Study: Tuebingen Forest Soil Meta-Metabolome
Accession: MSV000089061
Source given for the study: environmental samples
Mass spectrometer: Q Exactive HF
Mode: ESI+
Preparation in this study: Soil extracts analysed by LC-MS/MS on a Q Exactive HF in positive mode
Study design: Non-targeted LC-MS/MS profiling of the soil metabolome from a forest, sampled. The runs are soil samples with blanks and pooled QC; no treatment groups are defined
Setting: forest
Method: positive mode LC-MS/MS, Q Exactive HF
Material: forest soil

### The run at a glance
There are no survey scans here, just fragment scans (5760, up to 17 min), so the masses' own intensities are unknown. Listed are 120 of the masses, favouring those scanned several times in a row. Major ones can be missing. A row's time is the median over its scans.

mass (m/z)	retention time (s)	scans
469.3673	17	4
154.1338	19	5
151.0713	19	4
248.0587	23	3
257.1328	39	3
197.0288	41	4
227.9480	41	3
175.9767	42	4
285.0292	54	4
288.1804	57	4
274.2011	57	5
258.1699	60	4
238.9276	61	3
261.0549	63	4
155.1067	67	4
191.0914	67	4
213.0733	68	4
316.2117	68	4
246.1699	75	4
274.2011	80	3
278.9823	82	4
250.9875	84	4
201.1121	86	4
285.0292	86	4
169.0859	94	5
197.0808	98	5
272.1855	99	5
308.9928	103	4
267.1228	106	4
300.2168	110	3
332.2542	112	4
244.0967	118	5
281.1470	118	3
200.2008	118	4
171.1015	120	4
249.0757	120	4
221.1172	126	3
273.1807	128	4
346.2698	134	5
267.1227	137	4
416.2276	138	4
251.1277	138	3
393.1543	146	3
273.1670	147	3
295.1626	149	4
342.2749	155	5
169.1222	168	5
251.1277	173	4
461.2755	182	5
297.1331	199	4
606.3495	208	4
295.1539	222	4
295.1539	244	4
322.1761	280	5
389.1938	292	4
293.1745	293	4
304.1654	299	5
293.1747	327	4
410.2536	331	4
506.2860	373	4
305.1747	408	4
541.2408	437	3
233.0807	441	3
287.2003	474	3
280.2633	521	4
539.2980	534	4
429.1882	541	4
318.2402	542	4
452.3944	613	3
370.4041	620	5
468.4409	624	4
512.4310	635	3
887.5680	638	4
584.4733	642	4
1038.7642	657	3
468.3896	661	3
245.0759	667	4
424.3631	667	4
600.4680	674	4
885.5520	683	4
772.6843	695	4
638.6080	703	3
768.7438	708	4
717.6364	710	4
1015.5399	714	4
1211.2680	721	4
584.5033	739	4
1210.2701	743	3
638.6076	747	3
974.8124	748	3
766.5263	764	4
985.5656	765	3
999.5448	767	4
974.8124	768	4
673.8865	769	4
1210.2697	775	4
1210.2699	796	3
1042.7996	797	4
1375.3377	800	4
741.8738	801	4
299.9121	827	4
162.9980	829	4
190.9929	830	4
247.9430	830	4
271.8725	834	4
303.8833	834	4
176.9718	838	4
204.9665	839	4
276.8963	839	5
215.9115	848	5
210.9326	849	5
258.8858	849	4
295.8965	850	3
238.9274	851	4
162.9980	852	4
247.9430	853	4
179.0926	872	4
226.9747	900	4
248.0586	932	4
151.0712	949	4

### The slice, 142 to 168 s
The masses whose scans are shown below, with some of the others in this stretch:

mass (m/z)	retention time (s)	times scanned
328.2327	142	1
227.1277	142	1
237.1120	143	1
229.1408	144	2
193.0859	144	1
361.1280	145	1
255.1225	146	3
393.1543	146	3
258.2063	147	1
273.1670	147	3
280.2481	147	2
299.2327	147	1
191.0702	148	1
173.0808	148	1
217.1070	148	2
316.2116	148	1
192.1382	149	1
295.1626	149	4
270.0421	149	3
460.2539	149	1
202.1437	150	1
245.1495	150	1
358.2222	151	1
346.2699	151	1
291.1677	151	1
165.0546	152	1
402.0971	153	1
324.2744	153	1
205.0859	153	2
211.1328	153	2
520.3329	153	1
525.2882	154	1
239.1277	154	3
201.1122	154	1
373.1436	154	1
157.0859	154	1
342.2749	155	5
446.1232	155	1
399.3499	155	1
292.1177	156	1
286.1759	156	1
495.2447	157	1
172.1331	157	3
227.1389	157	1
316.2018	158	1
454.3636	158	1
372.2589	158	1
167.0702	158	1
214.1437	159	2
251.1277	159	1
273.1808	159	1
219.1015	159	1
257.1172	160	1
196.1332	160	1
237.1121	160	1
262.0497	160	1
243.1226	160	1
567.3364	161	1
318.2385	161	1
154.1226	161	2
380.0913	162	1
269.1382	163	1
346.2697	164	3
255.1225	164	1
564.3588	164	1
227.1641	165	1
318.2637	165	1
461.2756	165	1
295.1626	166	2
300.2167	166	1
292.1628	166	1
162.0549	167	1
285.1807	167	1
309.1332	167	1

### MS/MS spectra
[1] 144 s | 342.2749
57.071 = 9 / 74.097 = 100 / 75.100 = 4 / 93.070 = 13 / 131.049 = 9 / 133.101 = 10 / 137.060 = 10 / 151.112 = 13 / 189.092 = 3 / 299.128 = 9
Ranked ion formulas (unconfirmed): C18H36N3O3+ 0.52. The first would be C18H35N3O3 as [M+H]+. If C18H36N3O3+: peaks explained: 151.112 C10H15O+, 93.070 C7H9+, 74.097 C4H12N+.

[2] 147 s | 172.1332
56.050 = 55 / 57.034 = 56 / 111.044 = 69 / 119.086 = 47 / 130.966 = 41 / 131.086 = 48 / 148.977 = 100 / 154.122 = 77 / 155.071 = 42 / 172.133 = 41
Assigned product ions: 154.122 C9H16NO+, 57.034 C3H5O+, 56.050 C3H6N+. Composition C9H18NO2+; not identified further. (p = 0.94)

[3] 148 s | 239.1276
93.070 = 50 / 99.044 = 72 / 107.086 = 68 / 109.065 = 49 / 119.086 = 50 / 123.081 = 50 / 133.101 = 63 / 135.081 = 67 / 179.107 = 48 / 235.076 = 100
Peaks explained: 119.086 C9H11+, 107.086 C8H11+, 99.044 C5H7O2+, 93.070 C7H9+. Composition C13H19O4+; not identified further. (p = 1.00)

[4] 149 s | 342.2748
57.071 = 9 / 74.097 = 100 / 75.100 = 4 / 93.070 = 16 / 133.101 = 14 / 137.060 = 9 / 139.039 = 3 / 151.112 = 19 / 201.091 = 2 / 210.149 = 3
Ranked ion formulas (unconfirmed): C18H36N3O3+ 0.50. The first would be C18H35N3O3 as [M+H]+. If C18H36N3O3+: assigned ions: 151.112 C10H15O+, 137.060 C8H9O2+, 93.070 C7H9+, 74.097 C4H12N+, 57.071 C4H9+.

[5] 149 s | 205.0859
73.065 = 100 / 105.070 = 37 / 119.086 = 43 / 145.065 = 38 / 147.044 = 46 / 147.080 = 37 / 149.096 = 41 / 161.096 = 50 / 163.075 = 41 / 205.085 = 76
Assigned ions: 161.096 C11H13O+, 147.044 C9H7O2+, 119.086 C9H11+, 73.065 C4H9O+. Composition C12H13O3+; not identified further. (p = 0.99)

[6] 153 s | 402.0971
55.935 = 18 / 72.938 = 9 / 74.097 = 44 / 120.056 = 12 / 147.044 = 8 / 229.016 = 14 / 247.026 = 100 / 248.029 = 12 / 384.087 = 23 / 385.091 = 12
Reads as iron adduct ion (FeC16H26O8+). (p = 0.76)

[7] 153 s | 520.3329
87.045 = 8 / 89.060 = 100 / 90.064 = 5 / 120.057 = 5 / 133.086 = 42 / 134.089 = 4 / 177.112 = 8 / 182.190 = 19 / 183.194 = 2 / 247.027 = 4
Fragments: 89.060 C4H9O2+, 87.045 C4H7O2+. [M+NH4]+ of C22H46O12. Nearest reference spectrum undecaethylene glycol, OCCOCCOCCOCCOCCOCCOCCOCCOCCOCCOCCO; the fit is partial, so an isomer is as likely. Class: Organooxygen compounds.

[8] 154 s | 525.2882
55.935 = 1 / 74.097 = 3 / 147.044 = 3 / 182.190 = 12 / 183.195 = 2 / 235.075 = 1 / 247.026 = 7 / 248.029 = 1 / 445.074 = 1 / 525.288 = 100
Comes out with scan 7, and the two masses fit one molecule, C22H46O12, as [M+NH4]+ there and [M+Na]+ here. The ion is then C22H46NaO12+.

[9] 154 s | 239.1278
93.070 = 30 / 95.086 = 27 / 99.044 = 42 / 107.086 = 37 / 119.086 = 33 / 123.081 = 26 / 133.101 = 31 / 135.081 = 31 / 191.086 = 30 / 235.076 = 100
Fragment formulas: 119.086 C9H11+, 107.086 C8H11+, 99.044 C5H7O2+, 95.086 C7H11+, 93.070 C7H9+. Composition C13H19O4+; not identified further. (p = 1.00)

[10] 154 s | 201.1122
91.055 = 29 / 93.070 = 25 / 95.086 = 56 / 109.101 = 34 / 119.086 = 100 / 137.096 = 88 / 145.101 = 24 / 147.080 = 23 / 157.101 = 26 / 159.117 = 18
Assigned ions: 137.096 C9H13O+, 119.086 C9H11+, 109.101 C8H13+, 95.086 C7H11+. Likely formula C10H16O4 ([M+H]+, ion C10H17O4+). (p = 0.94)

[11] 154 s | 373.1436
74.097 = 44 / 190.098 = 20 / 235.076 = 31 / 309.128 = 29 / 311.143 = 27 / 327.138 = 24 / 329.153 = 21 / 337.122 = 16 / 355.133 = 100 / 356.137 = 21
Losses from the precursor: H2O to 355.133, CH2O2 to 327.138, CH2O2 + H2O to 309.128. By mass alone: 74.097 C4H12N+.

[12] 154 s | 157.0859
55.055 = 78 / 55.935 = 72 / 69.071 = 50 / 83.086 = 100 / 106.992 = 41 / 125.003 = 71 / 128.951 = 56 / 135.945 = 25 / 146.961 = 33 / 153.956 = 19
Assigned ions: 83.086 C6H11+, 69.071 C5H9+, 55.055 C4H7+. Likely formula C8H12O3 ([M+H]+, ion C8H13O3+). Much of the strong signal is not assigned to this ion.

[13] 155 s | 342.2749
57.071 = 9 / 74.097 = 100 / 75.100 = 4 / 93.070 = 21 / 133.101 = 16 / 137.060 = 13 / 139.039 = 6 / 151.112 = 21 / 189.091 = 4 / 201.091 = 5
Ranked ion formulas (unconfirmed): C18H36N3O3+ 0.55. The first would be C18H35N3O3 as [M+H]+. If C18H36N3O3+: fragments: 151.112 C10H15O+, 74.097 C4H12N+.

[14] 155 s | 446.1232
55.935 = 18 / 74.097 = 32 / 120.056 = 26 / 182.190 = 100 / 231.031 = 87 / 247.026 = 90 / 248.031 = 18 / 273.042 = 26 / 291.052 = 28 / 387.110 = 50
Ranked ion formulas (unconfirmed): C17H24N3O9S+ 0.14. By mass alone: 120.056 C6H6N3+, 74.097 C4H12N+.

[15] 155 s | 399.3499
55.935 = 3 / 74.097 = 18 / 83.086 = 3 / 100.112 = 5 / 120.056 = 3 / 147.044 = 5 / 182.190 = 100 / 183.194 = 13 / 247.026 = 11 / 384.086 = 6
By mass alone: 100.112 C6H14N+, 74.097 C4H12N+.

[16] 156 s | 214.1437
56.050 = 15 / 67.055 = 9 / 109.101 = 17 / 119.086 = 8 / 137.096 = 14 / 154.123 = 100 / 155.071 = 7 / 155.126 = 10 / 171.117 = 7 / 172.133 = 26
Assigned product ions: 172.133 C9H18NO2+, 154.123 C9H16NO+, 109.101 C8H13+, 56.050 C3H6N+. Composition C11H20NO3+; not identified further. (p = 0.99)

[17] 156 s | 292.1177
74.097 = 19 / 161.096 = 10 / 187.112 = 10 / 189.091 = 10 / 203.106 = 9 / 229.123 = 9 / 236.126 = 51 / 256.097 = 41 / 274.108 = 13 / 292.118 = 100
Fragments: 274.108 C15H16NO4+, 256.097 C15H14NO3+, 189.091 C12H13O2+, 74.097 C4H12N+. Tentative composition C15H18NO5+. (p = 0.81)

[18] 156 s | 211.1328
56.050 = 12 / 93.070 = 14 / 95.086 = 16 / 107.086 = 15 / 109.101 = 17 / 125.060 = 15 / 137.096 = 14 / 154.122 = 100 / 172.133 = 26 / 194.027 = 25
Fragment formulas: 125.060 C7H9O2+, 109.101 C8H13+, 95.086 C7H11+. Likely formula C12H18O3 ([M+H]+, ion C12H19O3+). Much of the strong signal is not assigned to this ion.

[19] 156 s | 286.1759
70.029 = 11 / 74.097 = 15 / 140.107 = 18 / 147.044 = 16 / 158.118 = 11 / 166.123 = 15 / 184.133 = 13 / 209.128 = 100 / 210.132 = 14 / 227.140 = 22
Ranked ion formulas (unconfirmed): C13H24N3O4+ 0.54. The first would be C13H23N3O4 as [M+H]+. If C13H24N3O4+: assigned product ions: 227.140 C11H19N2O3+, 209.128 C11H17N2O2+.

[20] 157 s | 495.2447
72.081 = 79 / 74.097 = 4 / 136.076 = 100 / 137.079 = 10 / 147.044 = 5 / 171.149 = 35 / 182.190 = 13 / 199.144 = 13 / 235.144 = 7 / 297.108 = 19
Fragment formulas: 136.076 C8H10NO+, 72.081 C4H10N+. Likely formula C23H34N4O8 ([M+H]+, ion C23H35N4O8+). (p = 0.74).
Ranked candidates for C23H34N4O8 [M+H]+: CC(C)C(N)C(=O)NC(C(=O)NC(Cc1ccc(O)cc1)C(=O)NC(CC(=O)O)C(=O)O)C(C)C (in silico) (0.10); other (0.90)

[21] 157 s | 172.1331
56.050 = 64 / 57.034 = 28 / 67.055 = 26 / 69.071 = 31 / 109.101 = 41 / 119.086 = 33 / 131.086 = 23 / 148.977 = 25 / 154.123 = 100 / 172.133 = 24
Fragment formulas: 154.123 C9H16NO+, 119.086 C9H11+, 109.101 C8H13+, 69.071 C5H9+, 57.034 C3H5O+, 56.050 C3H6N+. Likely formula C9H17NO2 ([M+H]+, ion C9H18NO2+). (p = 0.76)

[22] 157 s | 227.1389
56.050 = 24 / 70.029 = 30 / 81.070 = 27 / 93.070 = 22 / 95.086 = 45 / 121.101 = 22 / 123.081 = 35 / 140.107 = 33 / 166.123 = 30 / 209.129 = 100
Peaks explained: 209.129 C11H17N2O2+, 140.107 C8H14NO+, 95.086 C7H11+. Composition C11H19N2O3+; not identified further. (p = 0.98)

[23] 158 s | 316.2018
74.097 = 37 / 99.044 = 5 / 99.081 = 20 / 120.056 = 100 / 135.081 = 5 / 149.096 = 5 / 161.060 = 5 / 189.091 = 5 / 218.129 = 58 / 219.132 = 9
Ranked ion formulas (unconfirmed): C18H26N3O2+ 0.72. The first would be C18H25N3O2 as [M+H]+. If C18H26N3O2+: fragments: 218.129 C12H16N3O+, 120.056 C6H6N3+.

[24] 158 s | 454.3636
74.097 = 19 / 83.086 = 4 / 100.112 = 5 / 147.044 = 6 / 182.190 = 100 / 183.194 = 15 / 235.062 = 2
Ranked ion formulas (unconfirmed): C25H48N3O4+ 0.82. The first would be C25H47N3O4 as [M+H]+. If C25H48N3O4+: fragments: 182.190 C12H24N+, 147.044 C9H7O2+, 100.112 C6H14N+, 74.097 C4H12N+.

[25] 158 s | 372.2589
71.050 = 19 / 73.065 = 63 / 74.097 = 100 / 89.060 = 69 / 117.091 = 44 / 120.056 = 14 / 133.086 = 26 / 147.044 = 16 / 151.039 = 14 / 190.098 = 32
Composition C16H38NO8+; not identified further. This scan alone may not settle the call. (p = 0.96)

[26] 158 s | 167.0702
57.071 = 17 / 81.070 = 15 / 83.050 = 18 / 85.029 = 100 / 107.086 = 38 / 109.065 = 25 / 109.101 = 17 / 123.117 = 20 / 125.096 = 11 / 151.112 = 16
Peaks explained: 109.065 C7H9O+, 85.029 C4H5O2+, 83.050 C5H7O+, 81.070 C6H9+. Likely formula C9H10O3 ([M+H]+, ion C9H11O3+). (p = 0.83)

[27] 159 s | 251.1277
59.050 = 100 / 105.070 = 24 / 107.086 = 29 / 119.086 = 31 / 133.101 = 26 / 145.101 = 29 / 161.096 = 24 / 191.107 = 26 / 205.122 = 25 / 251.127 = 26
Assigned product ions: 119.086 C9H11+, 107.086 C8H11+, 59.050 C3H7O+. Composition C14H19O4+; not identified further. (p = 1.00)

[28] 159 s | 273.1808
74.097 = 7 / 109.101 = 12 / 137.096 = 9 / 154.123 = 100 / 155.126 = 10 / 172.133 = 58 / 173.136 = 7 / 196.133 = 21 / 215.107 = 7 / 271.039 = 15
Assigned ions: 196.133 C11H18NO2+, 172.133 C9H18NO2+, 154.123 C9H16NO+, 137.096 C9H13O+, 109.101 C8H13+, 74.097 C4H12N+. Composition C13H25N2O4+; not identified further. (p = 0.99)

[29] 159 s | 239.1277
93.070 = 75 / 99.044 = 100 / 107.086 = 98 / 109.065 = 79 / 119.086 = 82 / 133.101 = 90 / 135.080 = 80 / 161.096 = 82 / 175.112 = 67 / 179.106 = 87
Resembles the [M+H-H2O]+ spectrum of artemisinin (CC1CCC2C(C)C(=O)OC3OC4(C)CCC1C32OO4, m/z 265.1434); the precursor differs by -C2H2. Ion formula C13H19O4+. The link is tentative.

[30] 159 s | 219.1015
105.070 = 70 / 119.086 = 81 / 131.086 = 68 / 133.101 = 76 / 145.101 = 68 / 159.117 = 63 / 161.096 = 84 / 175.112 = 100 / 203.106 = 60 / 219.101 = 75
Peaks explained: 175.112 C12H15O+, 161.096 C11H13O+. Composition C13H15O3+; not identified further. (p = 1.00)

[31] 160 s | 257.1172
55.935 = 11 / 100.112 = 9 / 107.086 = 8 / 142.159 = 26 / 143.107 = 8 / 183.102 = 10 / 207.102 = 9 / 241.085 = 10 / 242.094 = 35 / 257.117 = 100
Peaks explained: 207.102 C12H15O3+, 107.086 C8H11+. Likely formula C16H16O3 ([M+H]+, ion C16H17O3+). (p = 0.84)

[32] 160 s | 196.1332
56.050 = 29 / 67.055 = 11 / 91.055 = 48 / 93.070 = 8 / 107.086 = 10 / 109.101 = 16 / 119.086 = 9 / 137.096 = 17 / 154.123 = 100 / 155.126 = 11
Composition C11H18NO2+; not identified further. Another ion of the same compound would help confirm this. (p = 0.97)

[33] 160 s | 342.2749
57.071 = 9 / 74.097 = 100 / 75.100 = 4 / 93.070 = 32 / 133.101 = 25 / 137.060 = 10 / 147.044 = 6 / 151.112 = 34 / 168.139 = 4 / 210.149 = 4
Ranked ion formulas (unconfirmed): C18H36N3O3+ 0.55. The first would be C18H35N3O3 as [M+H]+. If C18H36N3O3+: peaks explained: 151.112 C10H15O+, 93.070 C7H9+, 74.097 C4H12N+.

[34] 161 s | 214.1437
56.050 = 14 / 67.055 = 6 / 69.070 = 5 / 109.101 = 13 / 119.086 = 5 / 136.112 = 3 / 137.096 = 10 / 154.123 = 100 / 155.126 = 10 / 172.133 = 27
Assigned ions: 172.133 C9H18NO2+, 154.123 C9H16NO+, 56.050 C3H6N+. Composition C11H20NO3+; not identified further. (p = 0.99)

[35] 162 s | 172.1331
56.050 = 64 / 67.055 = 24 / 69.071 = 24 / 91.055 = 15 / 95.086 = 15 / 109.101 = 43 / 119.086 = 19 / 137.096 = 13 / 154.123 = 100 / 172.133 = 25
Peaks explained: 154.123 C9H16NO+, 56.050 C3H6N+. Likely formula C9H17NO2 ([M+H]+, ion C9H18NO2+). (p = 0.74)

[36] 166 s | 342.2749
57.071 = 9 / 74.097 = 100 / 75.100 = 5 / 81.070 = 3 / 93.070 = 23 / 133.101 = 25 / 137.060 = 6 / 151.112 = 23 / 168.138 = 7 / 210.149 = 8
Ranked ion formulas (unconfirmed): C18H36N3O3+ 0.60. The first would be C18H35N3O3 as [M+H]+. If C18H36N3O3+: assigned ions: 151.112 C10H15O+, 74.097 C4H12N+.

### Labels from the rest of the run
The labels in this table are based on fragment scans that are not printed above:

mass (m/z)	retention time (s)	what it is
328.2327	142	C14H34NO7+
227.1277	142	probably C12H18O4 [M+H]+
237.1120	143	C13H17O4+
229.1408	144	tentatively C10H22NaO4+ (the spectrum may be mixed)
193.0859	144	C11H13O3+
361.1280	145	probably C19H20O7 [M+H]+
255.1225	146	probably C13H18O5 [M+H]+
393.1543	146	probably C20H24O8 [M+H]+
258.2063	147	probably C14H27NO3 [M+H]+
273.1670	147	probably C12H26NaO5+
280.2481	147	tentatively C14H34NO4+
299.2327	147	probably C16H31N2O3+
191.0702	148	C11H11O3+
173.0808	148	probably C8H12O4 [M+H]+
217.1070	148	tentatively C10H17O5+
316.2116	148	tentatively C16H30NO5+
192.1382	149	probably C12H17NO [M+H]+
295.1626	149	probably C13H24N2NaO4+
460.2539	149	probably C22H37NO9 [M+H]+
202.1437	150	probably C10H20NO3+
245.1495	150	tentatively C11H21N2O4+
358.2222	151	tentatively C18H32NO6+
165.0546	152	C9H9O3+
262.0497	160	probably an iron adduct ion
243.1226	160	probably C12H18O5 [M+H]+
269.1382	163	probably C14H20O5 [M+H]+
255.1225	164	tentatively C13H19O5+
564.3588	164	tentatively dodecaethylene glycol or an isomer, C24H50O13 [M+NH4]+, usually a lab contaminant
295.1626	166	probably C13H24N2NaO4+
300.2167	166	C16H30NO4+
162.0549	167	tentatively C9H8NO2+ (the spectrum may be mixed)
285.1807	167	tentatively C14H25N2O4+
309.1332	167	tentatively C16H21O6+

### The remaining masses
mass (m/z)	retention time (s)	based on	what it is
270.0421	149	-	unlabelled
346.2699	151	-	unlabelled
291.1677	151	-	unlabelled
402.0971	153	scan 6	probably an iron adduct ion
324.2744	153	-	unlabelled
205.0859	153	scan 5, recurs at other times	C12H13O3+ (perhaps background, or a peak's tail)
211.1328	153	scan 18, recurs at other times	probably C12H18O3 [M+H]+ (the spectrum may be mixed) (perhaps background, or a peak's tail)
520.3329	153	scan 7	tentatively undecaethylene glycol or an isomer, C22H46O12 [M+NH4]+, usually a lab contaminant
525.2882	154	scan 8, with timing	probably [M+Na]+ of the molecule that gives 520.3329 (tentatively undecaethylene glycol or an isomer), usually a lab contaminant
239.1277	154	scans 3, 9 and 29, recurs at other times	C13H19O4+ (perhaps background, or a peak's tail)
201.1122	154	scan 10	probably C10H16O4 [M+H]+
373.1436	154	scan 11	unlabelled
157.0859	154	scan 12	probably C8H12O3 [M+H]+ (the spectrum may be mixed)
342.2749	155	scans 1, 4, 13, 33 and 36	unlabelled
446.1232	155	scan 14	unlabelled
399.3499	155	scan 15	unlabelled
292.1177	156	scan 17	tentatively C15H18NO5+
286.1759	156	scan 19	unlabelled
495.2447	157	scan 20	probably C23H34N4O8 [M+H]+
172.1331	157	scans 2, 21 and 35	probably C9H17NO2 [M+H]+
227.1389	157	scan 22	C11H19N2O3+
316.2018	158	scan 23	unlabelled
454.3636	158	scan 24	unlabelled
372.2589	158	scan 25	probably C16H38NO8+
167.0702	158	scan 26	probably C9H10O3 [M+H]+
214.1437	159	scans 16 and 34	C11H20NO3+
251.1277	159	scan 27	C14H19O4+
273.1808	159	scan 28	C13H25N2O4+
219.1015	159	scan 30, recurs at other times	C13H15O3+ (perhaps background, or a peak's tail)
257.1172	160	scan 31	probably C16H16O3 [M+H]+
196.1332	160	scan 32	probably C11H18NO2+
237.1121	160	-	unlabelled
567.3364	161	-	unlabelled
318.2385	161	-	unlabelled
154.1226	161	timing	probably [M+H-H2O]+ of the molecule that gives 172.1331 (C9H17NO2)
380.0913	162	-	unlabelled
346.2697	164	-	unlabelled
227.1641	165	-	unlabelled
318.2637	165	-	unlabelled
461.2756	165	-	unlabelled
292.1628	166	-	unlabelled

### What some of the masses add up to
- At 153 s, 2 masses probably come from one molecule, tentatively undecaethylene glycol or an isomer (C22H46O12), usually a lab contaminant: 520.3329 [M+NH4]+ and 525.2882 [M+Na]+.
- At 157 s, 2 masses probably come from one molecule, C9H17NO2: 172.1331 [M+H]+ and 154.1226 [M+H-H2O]+.